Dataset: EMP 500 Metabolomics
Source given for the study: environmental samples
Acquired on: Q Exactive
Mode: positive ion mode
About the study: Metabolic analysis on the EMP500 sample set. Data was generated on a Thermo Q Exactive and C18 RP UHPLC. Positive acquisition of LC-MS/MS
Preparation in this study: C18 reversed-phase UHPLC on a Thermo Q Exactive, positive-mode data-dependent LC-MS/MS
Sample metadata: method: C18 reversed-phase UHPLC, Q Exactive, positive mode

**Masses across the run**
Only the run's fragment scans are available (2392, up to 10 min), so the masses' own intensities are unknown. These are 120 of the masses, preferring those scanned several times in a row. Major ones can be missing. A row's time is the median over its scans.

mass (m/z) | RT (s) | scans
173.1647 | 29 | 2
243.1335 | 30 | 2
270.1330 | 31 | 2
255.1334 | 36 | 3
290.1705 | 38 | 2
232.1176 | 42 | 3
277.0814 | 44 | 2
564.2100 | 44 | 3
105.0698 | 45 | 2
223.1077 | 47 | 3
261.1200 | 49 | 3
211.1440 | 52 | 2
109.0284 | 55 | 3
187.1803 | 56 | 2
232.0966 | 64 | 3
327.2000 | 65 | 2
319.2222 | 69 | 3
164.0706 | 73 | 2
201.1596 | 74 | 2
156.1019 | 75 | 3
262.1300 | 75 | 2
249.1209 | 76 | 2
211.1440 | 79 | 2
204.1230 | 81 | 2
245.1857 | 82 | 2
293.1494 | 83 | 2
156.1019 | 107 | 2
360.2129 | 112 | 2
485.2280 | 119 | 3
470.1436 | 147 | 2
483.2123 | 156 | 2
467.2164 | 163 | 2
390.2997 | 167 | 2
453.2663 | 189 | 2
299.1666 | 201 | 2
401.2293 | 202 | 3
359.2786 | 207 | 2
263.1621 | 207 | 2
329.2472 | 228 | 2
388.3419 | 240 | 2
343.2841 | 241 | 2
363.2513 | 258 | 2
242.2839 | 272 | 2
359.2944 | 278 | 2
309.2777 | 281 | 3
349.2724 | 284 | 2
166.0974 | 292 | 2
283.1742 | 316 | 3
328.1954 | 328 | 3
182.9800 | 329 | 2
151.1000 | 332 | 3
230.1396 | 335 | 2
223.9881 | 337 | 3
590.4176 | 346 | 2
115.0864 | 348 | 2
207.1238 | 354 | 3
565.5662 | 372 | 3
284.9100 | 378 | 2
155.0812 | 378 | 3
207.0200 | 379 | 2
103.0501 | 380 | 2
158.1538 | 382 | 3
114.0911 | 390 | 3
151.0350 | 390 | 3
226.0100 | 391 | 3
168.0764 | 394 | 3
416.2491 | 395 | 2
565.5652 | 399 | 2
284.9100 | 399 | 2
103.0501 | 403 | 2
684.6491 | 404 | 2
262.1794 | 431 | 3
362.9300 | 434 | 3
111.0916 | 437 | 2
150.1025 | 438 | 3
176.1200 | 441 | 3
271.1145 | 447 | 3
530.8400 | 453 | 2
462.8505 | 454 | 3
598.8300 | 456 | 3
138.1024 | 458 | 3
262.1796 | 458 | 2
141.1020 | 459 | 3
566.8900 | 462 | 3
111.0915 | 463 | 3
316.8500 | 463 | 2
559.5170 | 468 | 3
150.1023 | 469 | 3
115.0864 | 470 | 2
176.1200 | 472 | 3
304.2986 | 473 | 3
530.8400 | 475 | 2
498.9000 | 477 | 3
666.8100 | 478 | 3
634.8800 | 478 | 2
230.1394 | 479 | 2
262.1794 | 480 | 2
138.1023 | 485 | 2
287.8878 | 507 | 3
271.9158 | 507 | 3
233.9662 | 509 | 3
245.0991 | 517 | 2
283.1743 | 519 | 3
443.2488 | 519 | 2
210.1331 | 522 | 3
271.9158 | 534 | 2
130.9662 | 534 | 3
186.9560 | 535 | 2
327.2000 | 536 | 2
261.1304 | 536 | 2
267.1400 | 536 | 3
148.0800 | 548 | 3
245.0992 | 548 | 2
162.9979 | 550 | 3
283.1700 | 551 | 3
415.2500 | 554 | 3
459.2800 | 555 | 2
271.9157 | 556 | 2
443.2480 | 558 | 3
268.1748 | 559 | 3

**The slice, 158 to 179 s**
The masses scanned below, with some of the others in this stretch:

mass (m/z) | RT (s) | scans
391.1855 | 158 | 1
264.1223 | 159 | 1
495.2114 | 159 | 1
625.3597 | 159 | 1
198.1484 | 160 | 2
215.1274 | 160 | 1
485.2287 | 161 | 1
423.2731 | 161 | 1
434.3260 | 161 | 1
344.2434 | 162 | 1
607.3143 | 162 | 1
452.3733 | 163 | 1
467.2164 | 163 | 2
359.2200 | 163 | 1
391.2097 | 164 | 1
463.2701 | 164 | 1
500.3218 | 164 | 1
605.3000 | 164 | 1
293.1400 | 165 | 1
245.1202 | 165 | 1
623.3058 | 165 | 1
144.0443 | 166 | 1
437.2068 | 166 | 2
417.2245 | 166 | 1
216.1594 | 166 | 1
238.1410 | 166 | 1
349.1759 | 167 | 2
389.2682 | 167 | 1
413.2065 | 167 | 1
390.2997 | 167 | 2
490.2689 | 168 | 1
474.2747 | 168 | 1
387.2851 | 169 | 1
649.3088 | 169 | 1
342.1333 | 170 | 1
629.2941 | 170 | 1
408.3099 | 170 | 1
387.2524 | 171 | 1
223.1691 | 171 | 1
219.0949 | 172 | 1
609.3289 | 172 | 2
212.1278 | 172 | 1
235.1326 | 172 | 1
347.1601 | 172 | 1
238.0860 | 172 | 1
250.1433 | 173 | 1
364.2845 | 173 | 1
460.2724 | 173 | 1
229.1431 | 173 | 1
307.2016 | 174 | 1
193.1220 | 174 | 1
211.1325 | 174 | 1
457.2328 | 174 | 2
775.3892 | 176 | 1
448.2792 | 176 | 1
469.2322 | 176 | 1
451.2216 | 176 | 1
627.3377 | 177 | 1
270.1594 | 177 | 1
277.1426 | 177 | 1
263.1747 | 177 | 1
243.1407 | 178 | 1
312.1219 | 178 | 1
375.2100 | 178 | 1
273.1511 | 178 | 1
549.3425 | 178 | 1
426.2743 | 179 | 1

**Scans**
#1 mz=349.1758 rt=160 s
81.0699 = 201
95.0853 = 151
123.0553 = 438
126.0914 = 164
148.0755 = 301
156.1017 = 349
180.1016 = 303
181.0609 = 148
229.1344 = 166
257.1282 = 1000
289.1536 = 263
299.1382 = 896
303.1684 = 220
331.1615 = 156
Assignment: Tentative composition C18H25N2O5+.
Fragment ions:
299.1382: C17H19N2O3+
289.1536: C16H21N2O3+ (loss of C2H4O2)
257.1282: C15H17N2O2+ (loss of C3H8O3)
229.1344: C14H17N2O+ (loss of C4H8O4)
181.0609: C8H9N2O3+ (loss of C10H16O2)
180.1016: C10H14NO2+ (loss of C8H11NO3)
156.1017: C8H14NO2+ (loss of C10H11NO3)
148.0755: C9H10NO+
126.0914: C7H12NO+
123.0553: C6H7N2O+
95.0853: C7H11+
81.0699: C6H9+

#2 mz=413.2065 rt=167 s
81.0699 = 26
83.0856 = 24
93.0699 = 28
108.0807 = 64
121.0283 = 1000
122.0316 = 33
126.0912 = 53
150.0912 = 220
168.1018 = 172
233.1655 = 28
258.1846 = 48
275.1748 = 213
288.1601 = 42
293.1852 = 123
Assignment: The ion is C23H29N2O5+.
Fragment ions:
293.1852: C16H25N2O3+ (loss of C7H4O2)
288.1601: C17H22NO3+ (loss of C6H7NO2)
275.1748: C16H23N2O2+ (loss of C7H6O3)
258.1846: C17H24NO+ (loss of C6H5NO4)
168.1018: C9H14NO2+
150.0912: C9H12NO+
126.0912: C7H12NO+
121.0283: C7H5O2+
108.0807: C7H10N+

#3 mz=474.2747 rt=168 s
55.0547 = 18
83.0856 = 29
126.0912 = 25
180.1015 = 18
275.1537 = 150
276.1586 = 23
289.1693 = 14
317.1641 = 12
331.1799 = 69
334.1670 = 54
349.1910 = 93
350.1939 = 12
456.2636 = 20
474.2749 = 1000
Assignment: Tentative composition C29H36N3O3+.
Fragment ions:
474.2749: precursor
456.2636: C29H34N3O2+ (loss of H2O)
349.1910: C22H25N2O2+ (loss of C7H11NO)
334.1670: C21H22N2O2+•
331.1799: C22H23N2O+ (loss of C7H13NO2)
317.1641: C21H21N2O+ (loss of C8H15NO2)
289.1693: C20H21N2+ (loss of C9H15NO3)
275.1537: C19H19N2+ (loss of C10H17NO3)
180.1015: C10H14NO2+
126.0912: C7H12NO+
83.0856: C6H11+
55.0547: C4H7+

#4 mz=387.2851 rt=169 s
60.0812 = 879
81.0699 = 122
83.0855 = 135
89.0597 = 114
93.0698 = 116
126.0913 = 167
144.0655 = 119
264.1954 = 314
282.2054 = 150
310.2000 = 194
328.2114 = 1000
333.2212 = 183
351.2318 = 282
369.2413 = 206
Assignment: Formula candidates: C20H39N2O5+ 0.30. Mass differences fit C3H9N to 328.2114. By mass alone: 144.0655 C6H10NO3+, 126.0913 C7H12NO+, 93.0698 C7H9+, 89.0597 C4H9O2+, 83.0855 C6H11+, 81.0699 C6H9+, 60.0812 C3H10N+.

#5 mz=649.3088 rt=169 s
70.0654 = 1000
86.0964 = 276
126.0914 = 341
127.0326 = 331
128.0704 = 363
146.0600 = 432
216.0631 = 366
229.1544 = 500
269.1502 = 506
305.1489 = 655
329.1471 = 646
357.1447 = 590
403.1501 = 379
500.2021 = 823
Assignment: Formula candidates: C36H45N2O9+ 0.15. By mass alone: 128.0704 C6H10NO2+, 126.0914 C7H12NO+, 86.0964 C5H12N+, 70.0654 C4H8N+. Commonly read as 86.0964 (leucine or isoleucine immonium), 70.0654 (proline immonium), though other structures fit.

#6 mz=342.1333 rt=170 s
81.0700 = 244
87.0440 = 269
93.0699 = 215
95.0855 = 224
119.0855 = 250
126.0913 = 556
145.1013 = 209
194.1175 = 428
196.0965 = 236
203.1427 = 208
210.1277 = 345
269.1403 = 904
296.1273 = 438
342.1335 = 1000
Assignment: Tentative composition C19H20NO5+.
Fragment ions:
342.1335: precursor
296.1273: C18H18NO3+ (loss of CH2O2)
269.1403: C17H19NO2+•
210.1277: C15H16N+ (loss of C4H4O5)
196.0965: C10H14NO3+ (loss of C9H6O2)
194.1175: C11H16NO2+ (loss of C8H4O3)
145.1013: C11H13+ (loss of C8H7NO5)
126.0913: C7H12NO+
119.0855: C9H11+
95.0855: C7H11+
93.0699: C7H9+
87.0440: C4H7O2+
81.0700: C6H9+

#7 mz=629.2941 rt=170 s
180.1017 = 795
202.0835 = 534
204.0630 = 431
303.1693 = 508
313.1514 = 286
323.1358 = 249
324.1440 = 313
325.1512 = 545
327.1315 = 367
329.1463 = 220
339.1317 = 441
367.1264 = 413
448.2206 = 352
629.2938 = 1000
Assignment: Ion C33H42N4NaO7+, likely [M+Na]+ of C33H42N4O7; structure open.
Fragment ions:
629.2938: precursor
448.2206: C24H31N3NaO4+ (loss of C9H11NO3)
339.1317: C17H20N2NaO4+
327.1315: C16H20N2NaO4+
324.1440: C16H22NO6+
204.0630: C9H11NNaO3+
202.0835: C10H13NNaO2+
180.1017: C10H14NO2+

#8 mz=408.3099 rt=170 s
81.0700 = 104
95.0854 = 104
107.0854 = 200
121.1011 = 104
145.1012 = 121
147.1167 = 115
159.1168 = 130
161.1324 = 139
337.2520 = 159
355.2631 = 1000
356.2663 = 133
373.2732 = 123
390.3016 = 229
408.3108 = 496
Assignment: The ion is C24H42NO4+.
Fragment ions:
408.3108: precursor
390.3016: C24H40NO3+ (loss of H2O)
373.2732: C24H37O3+ (loss of H2O + NH3)
355.2631: C24H35O2+ (loss of 2 H2O + NH3)
337.2520: C24H33O+
161.1324: C12H17+
159.1168: C12H15+
147.1167: C11H15+
145.1012: C11H13+
121.1011: C9H13+
107.0854: C8H11+
95.0854: C7H11+
81.0700: C6H9+

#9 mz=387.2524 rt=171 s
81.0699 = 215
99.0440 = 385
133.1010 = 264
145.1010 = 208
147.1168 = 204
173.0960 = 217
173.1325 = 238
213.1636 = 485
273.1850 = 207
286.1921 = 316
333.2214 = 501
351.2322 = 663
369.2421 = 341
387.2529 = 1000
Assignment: The ion is C24H35O4+.
Fragment ions:
387.2529: precursor
369.2421: C24H33O3+ (loss of H2O)
351.2322: C24H31O2+ (loss of 2 H2O)
333.2214: C24H29O+ (loss of 3 H2O)
286.1921: C19H26O2+•
273.1850: C18H25O2+ (loss of C6H10O2)
213.1636: C16H21+ (loss of C8H14O4)
173.1325: C13H17+
173.0960: C12H13O+
147.1168: C11H15+
145.1010: C11H13+
133.1010: C10H13+
99.0440: C5H7O2+
81.0699: C6H9+

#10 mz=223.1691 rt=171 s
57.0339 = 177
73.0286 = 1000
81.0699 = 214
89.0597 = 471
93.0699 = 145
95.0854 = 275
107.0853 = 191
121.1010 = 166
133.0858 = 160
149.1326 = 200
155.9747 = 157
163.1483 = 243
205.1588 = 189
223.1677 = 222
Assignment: Ion C14H23O2+, likely [M+H]+ of C14H22O2; structure open.
Fragment ions:
223.1677: precursor
205.1588: C14H21O+ (loss of H2O)
163.1483: C12H19+ (loss of C2H4O2)
149.1326: C11H17+ (loss of C3H6O2)
121.1010: C9H13+ (loss of C5H10O2)
107.0853: C8H11+ (loss of C6H12O2)
95.0854: C7H11+ (loss of C7H12O2)
93.0699: C7H9+ (loss of C7H14O2)
81.0699: C6H9+ (loss of C8H14O2)
73.0286: C3H5O2+ (loss of C11H18)
57.0339: C3H5O+ (loss of C11H18O)

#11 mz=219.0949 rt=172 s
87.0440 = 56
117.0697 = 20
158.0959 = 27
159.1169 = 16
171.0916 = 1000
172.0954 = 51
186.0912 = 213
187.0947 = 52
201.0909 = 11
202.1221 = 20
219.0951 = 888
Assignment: Ion C12H15N2S+, likely [M+H]+ of C12H14N2S; structure open.
Fragment ions:
219.0951: precursor
171.0916: C11H11N2+ (loss of CH4S)

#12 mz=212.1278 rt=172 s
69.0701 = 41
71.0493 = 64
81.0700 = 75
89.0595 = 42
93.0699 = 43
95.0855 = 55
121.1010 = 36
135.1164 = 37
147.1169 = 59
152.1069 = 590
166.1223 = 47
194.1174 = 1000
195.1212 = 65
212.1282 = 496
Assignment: Ion C11H18NO3+, likely [M+H]+ of C11H17NO3; structure open.
Fragment ions:
212.1282: precursor
194.1174: C11H16NO2+ (loss of H2O)
166.1223: C10H16NO+ (loss of CH2O2)
152.1069: C9H14NO+ (loss of C2H4O2)
95.0855: C7H11+ (loss of C4H7NO3)
93.0699: C7H9+ (loss of C4H9NO3)
81.0700: C6H9+ (loss of C5H9NO3)
71.0493: C4H7O+ (loss of C7H11NO2)
69.0701: C5H9+ (loss of C6H9NO3)

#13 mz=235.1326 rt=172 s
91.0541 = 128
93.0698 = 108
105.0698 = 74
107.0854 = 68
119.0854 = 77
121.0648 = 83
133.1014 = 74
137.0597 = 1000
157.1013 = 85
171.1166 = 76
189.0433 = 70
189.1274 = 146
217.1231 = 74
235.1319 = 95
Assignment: The ion is C14H19O3+.
Fragment ions:
235.1319: precursor
217.1231: C14H17O2+ (loss of H2O)
189.1274: C13H17O+ (loss of CH2O2)
171.1166: C13H15+ (loss of CH2O2 + H2O)
157.1013: C12H13+ (loss of C2H6O3)
137.0597: C8H9O2+ (loss of C6H10O)
133.1014: C10H13+ (loss of C4H6O3)
121.0648: C8H9O+ (loss of C6H10O2)
119.0854: C9H11+ (loss of C5H8O3)
107.0854: C8H11+ (loss of C6H8O3)
105.0698: C8H9+ (loss of C6H10O3)
93.0698: C7H9+ (loss of C7H10O3)
91.0541: C7H7+ (loss of C7H12O3)

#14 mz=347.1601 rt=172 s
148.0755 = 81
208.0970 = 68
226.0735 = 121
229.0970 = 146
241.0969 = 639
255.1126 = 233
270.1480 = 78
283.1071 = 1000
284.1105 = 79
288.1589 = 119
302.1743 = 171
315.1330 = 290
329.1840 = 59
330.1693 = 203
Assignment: Ion C18H23N2O5+, likely [M+H]+ of C18H22N2O5; structure open.
Fragment ions:
315.1330: C17H19N2O4+ (loss of CH4O)
288.1589: C17H22NO3+ (loss of CHNO2)
283.1071: C16H15N2O3+
270.1480: C17H20NO2+ (loss of CH3NO3)
255.1126: C15H15N2O2+ (loss of C3H8O3)
241.0969: C14H13N2O2+ (loss of C4H10O3)
229.0970: C13H13N2O2+ (loss of C5H10O3)
226.0735: C13H10N2O2+•
208.0970: C11H14NO3+ (loss of C7H9NO2)
148.0755: C9H10NO+ (loss of C9H13NO4)

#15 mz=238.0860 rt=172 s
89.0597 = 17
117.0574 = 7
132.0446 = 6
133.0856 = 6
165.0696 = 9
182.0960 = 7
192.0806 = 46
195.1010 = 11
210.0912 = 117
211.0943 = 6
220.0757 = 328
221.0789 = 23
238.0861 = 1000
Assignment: Ion C15H12NO2+, likely [M+H]+ of C15H11NO2; structure open.
Candidates for C15H11NO2 [M+H]+, with the chance of each:
3-[(2-hydroxyphenyl)methylidene]-1H-indol-2-one, O=C1Nc2ccccc2C1=Cc1ccccc1O, p=10%
3-[(4-hydroxyphenyl)methylidene]-1H-indol-2-one, O=C1Nc2ccccc2C1=Cc1ccc(O)cc1, p=7%
2-[(2-hydroxyphenyl)methylidene]-1H-indol-3-one, O=C1C(=Cc2ccccc2O)Nc2ccccc21, p=4%
other, p=79%
Fragment ions:
238.0861: precursor
220.0757: C15H10NO+ (loss of H2O)
210.0912: C14H12NO+ (loss of CO)
192.0806: C14H10N+ (loss of CH2O2)

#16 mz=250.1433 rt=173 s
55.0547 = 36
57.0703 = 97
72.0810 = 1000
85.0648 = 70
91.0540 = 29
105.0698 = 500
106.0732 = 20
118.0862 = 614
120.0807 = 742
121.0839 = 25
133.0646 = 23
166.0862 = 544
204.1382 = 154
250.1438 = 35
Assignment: The ion is C14H20NO3+. Class: Carboxylic acids and derivatives.
Fragment ions:
250.1438: precursor
204.1382: C13H18NO+ (loss of CH2O2)
166.0862: C9H12NO2+ (loss of C5H8O)
120.0807: C8H10N+ (loss of C6H10O3)
118.0862: C5H12NO2+ (loss of C9H8O)
105.0698: C8H9+ (loss of C6H11NO3)
85.0648: C5H9O+ (loss of C9H11NO2)
72.0810: C4H10N+ (loss of C10H10O3)
57.0703: C4H9+ (loss of C10H11NO3)

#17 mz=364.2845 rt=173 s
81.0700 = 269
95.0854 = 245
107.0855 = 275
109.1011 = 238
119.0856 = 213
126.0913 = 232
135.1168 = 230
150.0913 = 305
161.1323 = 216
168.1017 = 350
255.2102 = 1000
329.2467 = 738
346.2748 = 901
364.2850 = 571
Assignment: The ion is C22H38NO3+. Class: Steroids and steroid derivatives.
Fragment ions:
364.2850: precursor
346.2748: C22H36NO2+ (loss of H2O)
329.2467: C22H33O2+ (loss of H2O + NH3)
255.2102: C19H27+
168.1017: C9H14NO2+ (loss of C13H24O)
161.1323: C12H17+
150.0913: C9H12NO+
135.1168: C10H15+
126.0913: C7H12NO+
119.0856: C9H11+
109.1011: C8H13+
107.0855: C8H11+
95.0854: C7H11+
81.0700: C6H9+

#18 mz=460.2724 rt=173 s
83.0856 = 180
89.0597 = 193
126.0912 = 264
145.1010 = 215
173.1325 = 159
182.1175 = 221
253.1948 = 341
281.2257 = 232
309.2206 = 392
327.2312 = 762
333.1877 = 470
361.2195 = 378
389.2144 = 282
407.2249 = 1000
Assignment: The ion is C23H42NO6S+.
Fragment ions:
407.2249: C23H35O4S+ (loss of 2 H2O + NH3)
389.2144: C23H33O3S+
361.2195: C22H33O2S+
333.1877: C20H29O2S+
327.2312: C22H31O2+
309.2206: C22H29O+
281.2257: C21H29+
182.1175: C10H16NO2+
173.1325: C13H17+
145.1010: C11H13+
83.0856: C6H11+

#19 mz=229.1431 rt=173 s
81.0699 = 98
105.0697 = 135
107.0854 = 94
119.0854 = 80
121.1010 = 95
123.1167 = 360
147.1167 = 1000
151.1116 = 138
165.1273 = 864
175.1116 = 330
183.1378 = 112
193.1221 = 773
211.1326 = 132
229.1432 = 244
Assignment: Level 3: C12H20O4 | [M+H]+ | FA 12:2;O2 or isomer. The places of the oxygens and of any double bond are not determined.
Fragment ions:
229.1432: precursor
193.1221: C12H17O2+ (loss of 2 H2O)
183.1378: C11H19O2+ (loss of CH2O2)
175.1116: C12H15O+ (loss of 3 H2O)
165.1273: C11H17O+ (loss of CH2O2 + H2O)
147.1167: C11H15+
123.1167: C9H15+ (loss of C3H6O4)
121.1010: C9H13+ (loss of C3H8O4)
119.0854: C9H11+
107.0854: C8H11+ (loss of C4H10O4)
105.0697: C8H9+
81.0699: C6H9+ (loss of C6H12O4)

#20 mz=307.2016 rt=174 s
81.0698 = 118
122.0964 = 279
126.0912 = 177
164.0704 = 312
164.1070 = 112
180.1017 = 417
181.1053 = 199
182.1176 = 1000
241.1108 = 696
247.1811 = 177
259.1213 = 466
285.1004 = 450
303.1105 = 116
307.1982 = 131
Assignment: Tentative composition C17H27N2O3+. Another ion of the same compound would help confirm this.
Fragment ions:
307.1982: precursor
247.1811: C15H23N2O+ (loss of C2H4O2)
182.1176: C10H16NO2+ (loss of C7H11NO)
180.1017: C10H14NO2+ (loss of C7H13NO)
164.1070: C10H14NO+ (loss of C7H13NO2)
164.0704: C9H10NO2+ (loss of C8H17NO)
126.0912: C7H12NO+ (loss of C10H15NO2)
122.0964: C8H12N+ (loss of C9H15NO3)
81.0698: C6H9+

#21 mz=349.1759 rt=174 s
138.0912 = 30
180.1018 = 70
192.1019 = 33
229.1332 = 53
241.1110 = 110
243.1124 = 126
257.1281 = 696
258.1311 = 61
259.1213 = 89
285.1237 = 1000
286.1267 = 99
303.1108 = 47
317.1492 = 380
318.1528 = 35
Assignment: Ion C18H25N2O5+, likely [M+H]+ of C18H24N2O5; structure open.
Fragment ions:
317.1492: C17H21N2O4+ (loss of CH4O)
285.1237: C16H17N2O3+
257.1281: C15H17N2O2+ (loss of C3H8O3)
243.1124: C14H15N2O2+ (loss of C4H10O3)
229.1332: C14H17N2O+ (loss of C4H8O4)
180.1018: C10H14NO2+ (loss of C8H11NO3)

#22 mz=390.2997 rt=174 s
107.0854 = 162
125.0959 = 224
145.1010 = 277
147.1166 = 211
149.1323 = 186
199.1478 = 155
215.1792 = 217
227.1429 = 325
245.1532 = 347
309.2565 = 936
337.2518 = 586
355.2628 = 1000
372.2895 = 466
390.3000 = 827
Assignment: The ion is C24H40NO3+.
Fragment ions:
390.3000: precursor
372.2895: C24H38NO2+ (loss of H2O)
355.2628: C24H35O2+ (loss of H2O + NH3)
337.2518: C24H33O+ (loss of 2 H2O + NH3)
309.2565: C23H33+
245.1532: C16H21O2+ (loss of C8H19NO)
215.1792: C16H23+ (loss of C8H17NO3)
199.1478: C15H19+ (loss of C9H21NO3)
149.1323: C11H17+
147.1166: C11H15+
145.1010: C11H13+
125.0959: C8H13O+
107.0854: C8H11+

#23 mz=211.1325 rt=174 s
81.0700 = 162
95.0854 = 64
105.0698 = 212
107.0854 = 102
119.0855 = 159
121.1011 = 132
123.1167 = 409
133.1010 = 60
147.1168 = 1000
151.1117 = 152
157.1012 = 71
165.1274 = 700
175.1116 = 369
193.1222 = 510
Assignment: Elutes with scan 19, and together they fit one molecule, C12H20O4, as [M+H]+ there and [M+H-H2O]+ here. So this ion is probably C12H19O3+.
Fragment ions:
193.1222: C12H17O2+ (loss of H2O)
175.1116: C12H15O+ (loss of 2 H2O)
165.1274: C11H17O+ (loss of CH2O2)
157.1012: C12H13+ (loss of 3 H2O)
147.1168: C11H15+ (loss of CH2O2 + H2O)
133.1010: C10H13+ (loss of C2H6O3)
123.1167: C9H15+ (loss of C3H4O3)
121.1011: C9H13+ (loss of C3H6O3)
119.0855: C9H11+ (loss of C3H8O3)
107.0854: C8H11+ (loss of C4H8O3)
105.0698: C8H9+ (loss of C4H10O3)
95.0854: C7H11+ (loss of C5H8O3)
81.0700: C6H9+ (loss of C6H10O3)

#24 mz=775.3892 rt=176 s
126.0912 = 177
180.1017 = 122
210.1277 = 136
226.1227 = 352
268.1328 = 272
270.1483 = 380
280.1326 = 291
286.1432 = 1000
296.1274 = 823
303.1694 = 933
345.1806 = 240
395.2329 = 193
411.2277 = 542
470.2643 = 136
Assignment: By mass alone: 126.0912 C7H12NO+.

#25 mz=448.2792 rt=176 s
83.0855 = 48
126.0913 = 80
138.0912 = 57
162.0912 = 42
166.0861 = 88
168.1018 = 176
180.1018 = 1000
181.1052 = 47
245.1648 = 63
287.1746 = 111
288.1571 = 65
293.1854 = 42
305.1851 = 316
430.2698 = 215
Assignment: Tentative composition C24H38N3O5+.
Fragment ions:
430.2698: C24H36N3O4+ (loss of H2O)
305.1851: C17H25N2O3+ (loss of C7H13NO2)
293.1854: C16H25N2O3+ (loss of C8H13NO2)
287.1746: C17H23N2O2+ (loss of C7H15NO3)
245.1648: C15H21N2O+
180.1018: C10H14NO2+
168.1018: C9H14NO2+
166.0861: C9H12NO2+
162.0912: C10H12NO+
138.0912: C8H12NO+
126.0913: C7H12NO+
83.0855: C6H11+

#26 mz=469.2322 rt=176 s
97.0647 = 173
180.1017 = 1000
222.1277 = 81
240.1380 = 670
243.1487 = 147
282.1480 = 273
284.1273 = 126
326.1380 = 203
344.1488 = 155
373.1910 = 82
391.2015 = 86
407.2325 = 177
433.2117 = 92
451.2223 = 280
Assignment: Tentative composition C26H33N2O6+.
Fragment ions:
451.2223: C26H31N2O5+ (loss of H2O)
433.2117: C26H29N2O4+ (loss of 2 H2O)
407.2325: C25H31N2O3+ (loss of CH2O3)
391.2015: C24H27N2O3+ (loss of C2H6O3)
373.1910: C24H25N2O2+
344.1488: C19H22NO5+ (loss of C7H11NO)
326.1380: C19H20NO4+ (loss of C7H13NO2)
284.1273: C17H18NO3+ (loss of C9H15NO3)
282.1480: C18H20NO2+ (loss of C8H13NO4)
243.1487: C15H19N2O+
240.1380: C16H18NO+
222.1277: C16H16N+
180.1017: C10H14NO2+
97.0647: C6H9O+

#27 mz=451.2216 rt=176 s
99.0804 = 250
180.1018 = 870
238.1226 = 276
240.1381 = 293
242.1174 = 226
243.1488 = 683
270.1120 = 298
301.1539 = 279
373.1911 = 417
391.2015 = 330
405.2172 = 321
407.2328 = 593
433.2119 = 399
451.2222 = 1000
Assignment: The ion is C26H31N2O5+.
Fragment ions:
451.2222: precursor
433.2119: C26H29N2O4+ (loss of H2O)
407.2328: C25H31N2O3+ (loss of CO2)
405.2172: C25H29N2O3+ (loss of CH2O2)
391.2015: C24H27N2O3+ (loss of C2H4O2)
373.1911: C24H25N2O2+ (loss of C2H6O3)
301.1539: C17H21N2O3+ (loss of C9H10O2)
270.1120: C16H16NO3+ (loss of C10H15NO2)
243.1488: C15H19N2O+
242.1174: C15H16NO2+
240.1381: C16H18NO+
238.1226: C16H16NO+
180.1018: C10H14NO2+
99.0804: C6H11O+

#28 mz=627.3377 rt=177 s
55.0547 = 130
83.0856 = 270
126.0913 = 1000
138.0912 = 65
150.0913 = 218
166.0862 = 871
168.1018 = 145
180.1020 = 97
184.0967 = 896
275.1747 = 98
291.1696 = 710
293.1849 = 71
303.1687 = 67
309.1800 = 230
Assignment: Tentative composition C33H47N4O8+.
Fragment ions:
309.1800: C16H25N2O4+
293.1849: C16H25N2O3+
291.1696: C16H23N2O3+
275.1747: C16H23N2O2+
184.0967: C9H14NO3+
180.1020: C10H14NO2+
168.1018: C9H14NO2+
166.0862: C9H12NO2+
150.0913: C9H12NO+
138.0912: C8H12NO+
126.0913: C7H12NO+
83.0856: C6H11+
55.0547: C4H7+

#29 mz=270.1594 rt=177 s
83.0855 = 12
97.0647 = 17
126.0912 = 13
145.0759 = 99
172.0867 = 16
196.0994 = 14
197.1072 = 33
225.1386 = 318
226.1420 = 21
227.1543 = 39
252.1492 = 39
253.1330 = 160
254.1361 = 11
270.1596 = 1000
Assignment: Ion C16H20N3O+, likely [M+H]+ of C16H19N3O; structure open.
Fragment ions:
270.1596: precursor
253.1330: C16H17N2O+ (loss of NH3)
252.1492: C16H18N3+ (loss of H2O)
227.1543: C15H19N2+ (loss of HNCO)
225.1386: C15H17N2+ (loss of CH3NO)
197.1072: C13H13N2+ (loss of C3H7NO)
172.0867: C10H10N3+ (loss of C6H10O)
145.0759: C9H9N2+ (loss of C7H11NO)
126.0912: C7H12NO+ (loss of C9H8N2)
97.0647: C6H9O+ (loss of C10H11N3)

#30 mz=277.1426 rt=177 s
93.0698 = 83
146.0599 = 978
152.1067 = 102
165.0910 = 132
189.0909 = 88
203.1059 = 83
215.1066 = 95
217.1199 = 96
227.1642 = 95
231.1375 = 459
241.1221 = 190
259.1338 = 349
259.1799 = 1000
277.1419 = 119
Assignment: Tentative composition C16H21O4+. Much of the strong signal is not assigned to this ion.

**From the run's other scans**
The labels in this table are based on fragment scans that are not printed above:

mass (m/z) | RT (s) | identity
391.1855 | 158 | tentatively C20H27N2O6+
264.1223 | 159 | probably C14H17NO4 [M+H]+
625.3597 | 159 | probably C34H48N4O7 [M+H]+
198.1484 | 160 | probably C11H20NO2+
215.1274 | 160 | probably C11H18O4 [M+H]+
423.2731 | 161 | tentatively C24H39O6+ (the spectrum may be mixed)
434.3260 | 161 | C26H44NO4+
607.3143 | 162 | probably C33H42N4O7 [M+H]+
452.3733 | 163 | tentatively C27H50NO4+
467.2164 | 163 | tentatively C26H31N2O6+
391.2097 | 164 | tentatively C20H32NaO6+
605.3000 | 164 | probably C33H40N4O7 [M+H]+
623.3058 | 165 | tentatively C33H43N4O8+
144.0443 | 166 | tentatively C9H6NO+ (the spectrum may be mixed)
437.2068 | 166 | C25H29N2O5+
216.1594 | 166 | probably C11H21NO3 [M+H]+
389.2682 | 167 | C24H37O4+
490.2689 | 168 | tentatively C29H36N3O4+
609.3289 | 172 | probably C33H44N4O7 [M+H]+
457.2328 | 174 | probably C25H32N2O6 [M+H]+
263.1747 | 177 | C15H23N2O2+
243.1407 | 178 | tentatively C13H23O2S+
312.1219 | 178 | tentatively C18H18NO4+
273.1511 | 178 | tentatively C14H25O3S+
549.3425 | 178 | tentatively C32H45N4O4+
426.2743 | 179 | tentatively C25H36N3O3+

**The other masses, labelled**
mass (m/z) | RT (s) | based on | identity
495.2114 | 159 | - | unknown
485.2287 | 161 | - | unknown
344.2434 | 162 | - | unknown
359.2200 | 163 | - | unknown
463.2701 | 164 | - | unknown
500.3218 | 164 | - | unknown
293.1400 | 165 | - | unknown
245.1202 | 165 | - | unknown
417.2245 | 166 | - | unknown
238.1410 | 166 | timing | probably [M+Na]+ of the molecule that gives 216.1594 (C11H21NO3)
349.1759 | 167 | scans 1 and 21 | probably C18H24N2O5 [M+H]+
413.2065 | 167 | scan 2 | C23H29N2O5+
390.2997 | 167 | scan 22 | C24H40NO3+
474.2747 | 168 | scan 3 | tentatively C29H36N3O3+
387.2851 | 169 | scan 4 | unknown
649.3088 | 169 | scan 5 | unknown
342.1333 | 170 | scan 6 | tentatively C19H20NO5+
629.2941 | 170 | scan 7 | probably C33H42N4O7 [M+Na]+
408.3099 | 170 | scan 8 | C24H42NO4+
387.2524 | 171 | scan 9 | C24H35O4+
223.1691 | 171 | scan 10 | probably C14H22O2 [M+H]+
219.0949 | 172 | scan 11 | probably C12H14N2S [M+H]+
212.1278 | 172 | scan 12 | probably C11H17NO3 [M+H]+
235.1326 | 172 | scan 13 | C14H19O3+
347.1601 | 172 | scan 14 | probably C18H22N2O5 [M+H]+
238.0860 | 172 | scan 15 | probably C15H11NO2 [M+H]+
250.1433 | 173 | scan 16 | C14H20NO3+
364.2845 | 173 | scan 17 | C22H38NO3+
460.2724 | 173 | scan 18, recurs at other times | C23H42NO6S+ (perhaps background, or a peak's tail)
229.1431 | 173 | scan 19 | tentatively FA 12:2;O2 or an isomer, C12H20O4 [M+H]+
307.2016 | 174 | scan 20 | tentatively C17H27N2O3+
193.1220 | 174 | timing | probably [M+H-2H2O]+ of the molecule that gives 229.1431 (tentatively FA 12:2;O2 or an isomer)
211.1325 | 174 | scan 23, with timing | probably [M+H-H2O]+ of the molecule that gives 229.1431 (tentatively FA 12:2;O2 or an isomer)
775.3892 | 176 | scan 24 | unknown
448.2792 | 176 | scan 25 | tentatively C24H38N3O5+
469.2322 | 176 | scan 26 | tentatively C26H33N2O6+
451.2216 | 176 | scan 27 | C26H31N2O5+
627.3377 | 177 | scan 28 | tentatively C33H47N4O8+
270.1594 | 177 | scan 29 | probably C16H19N3O [M+H]+
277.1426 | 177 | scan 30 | tentatively C16H21O4+ (the spectrum may be mixed)
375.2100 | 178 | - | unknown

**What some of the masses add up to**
- At 166 s, 2 masses probably come from one molecule, C11H21NO3: 216.1594 [M+H]+ and 238.1410 [M+Na]+.
- At 173 s, 3 masses probably come from one molecule, tentatively FA 12:2;O2 or an isomer (C12H20O4): 229.1431 [M+H]+, 211.1325 [M+H-H2O]+ and 193.1220 [M+H-2H2O]+.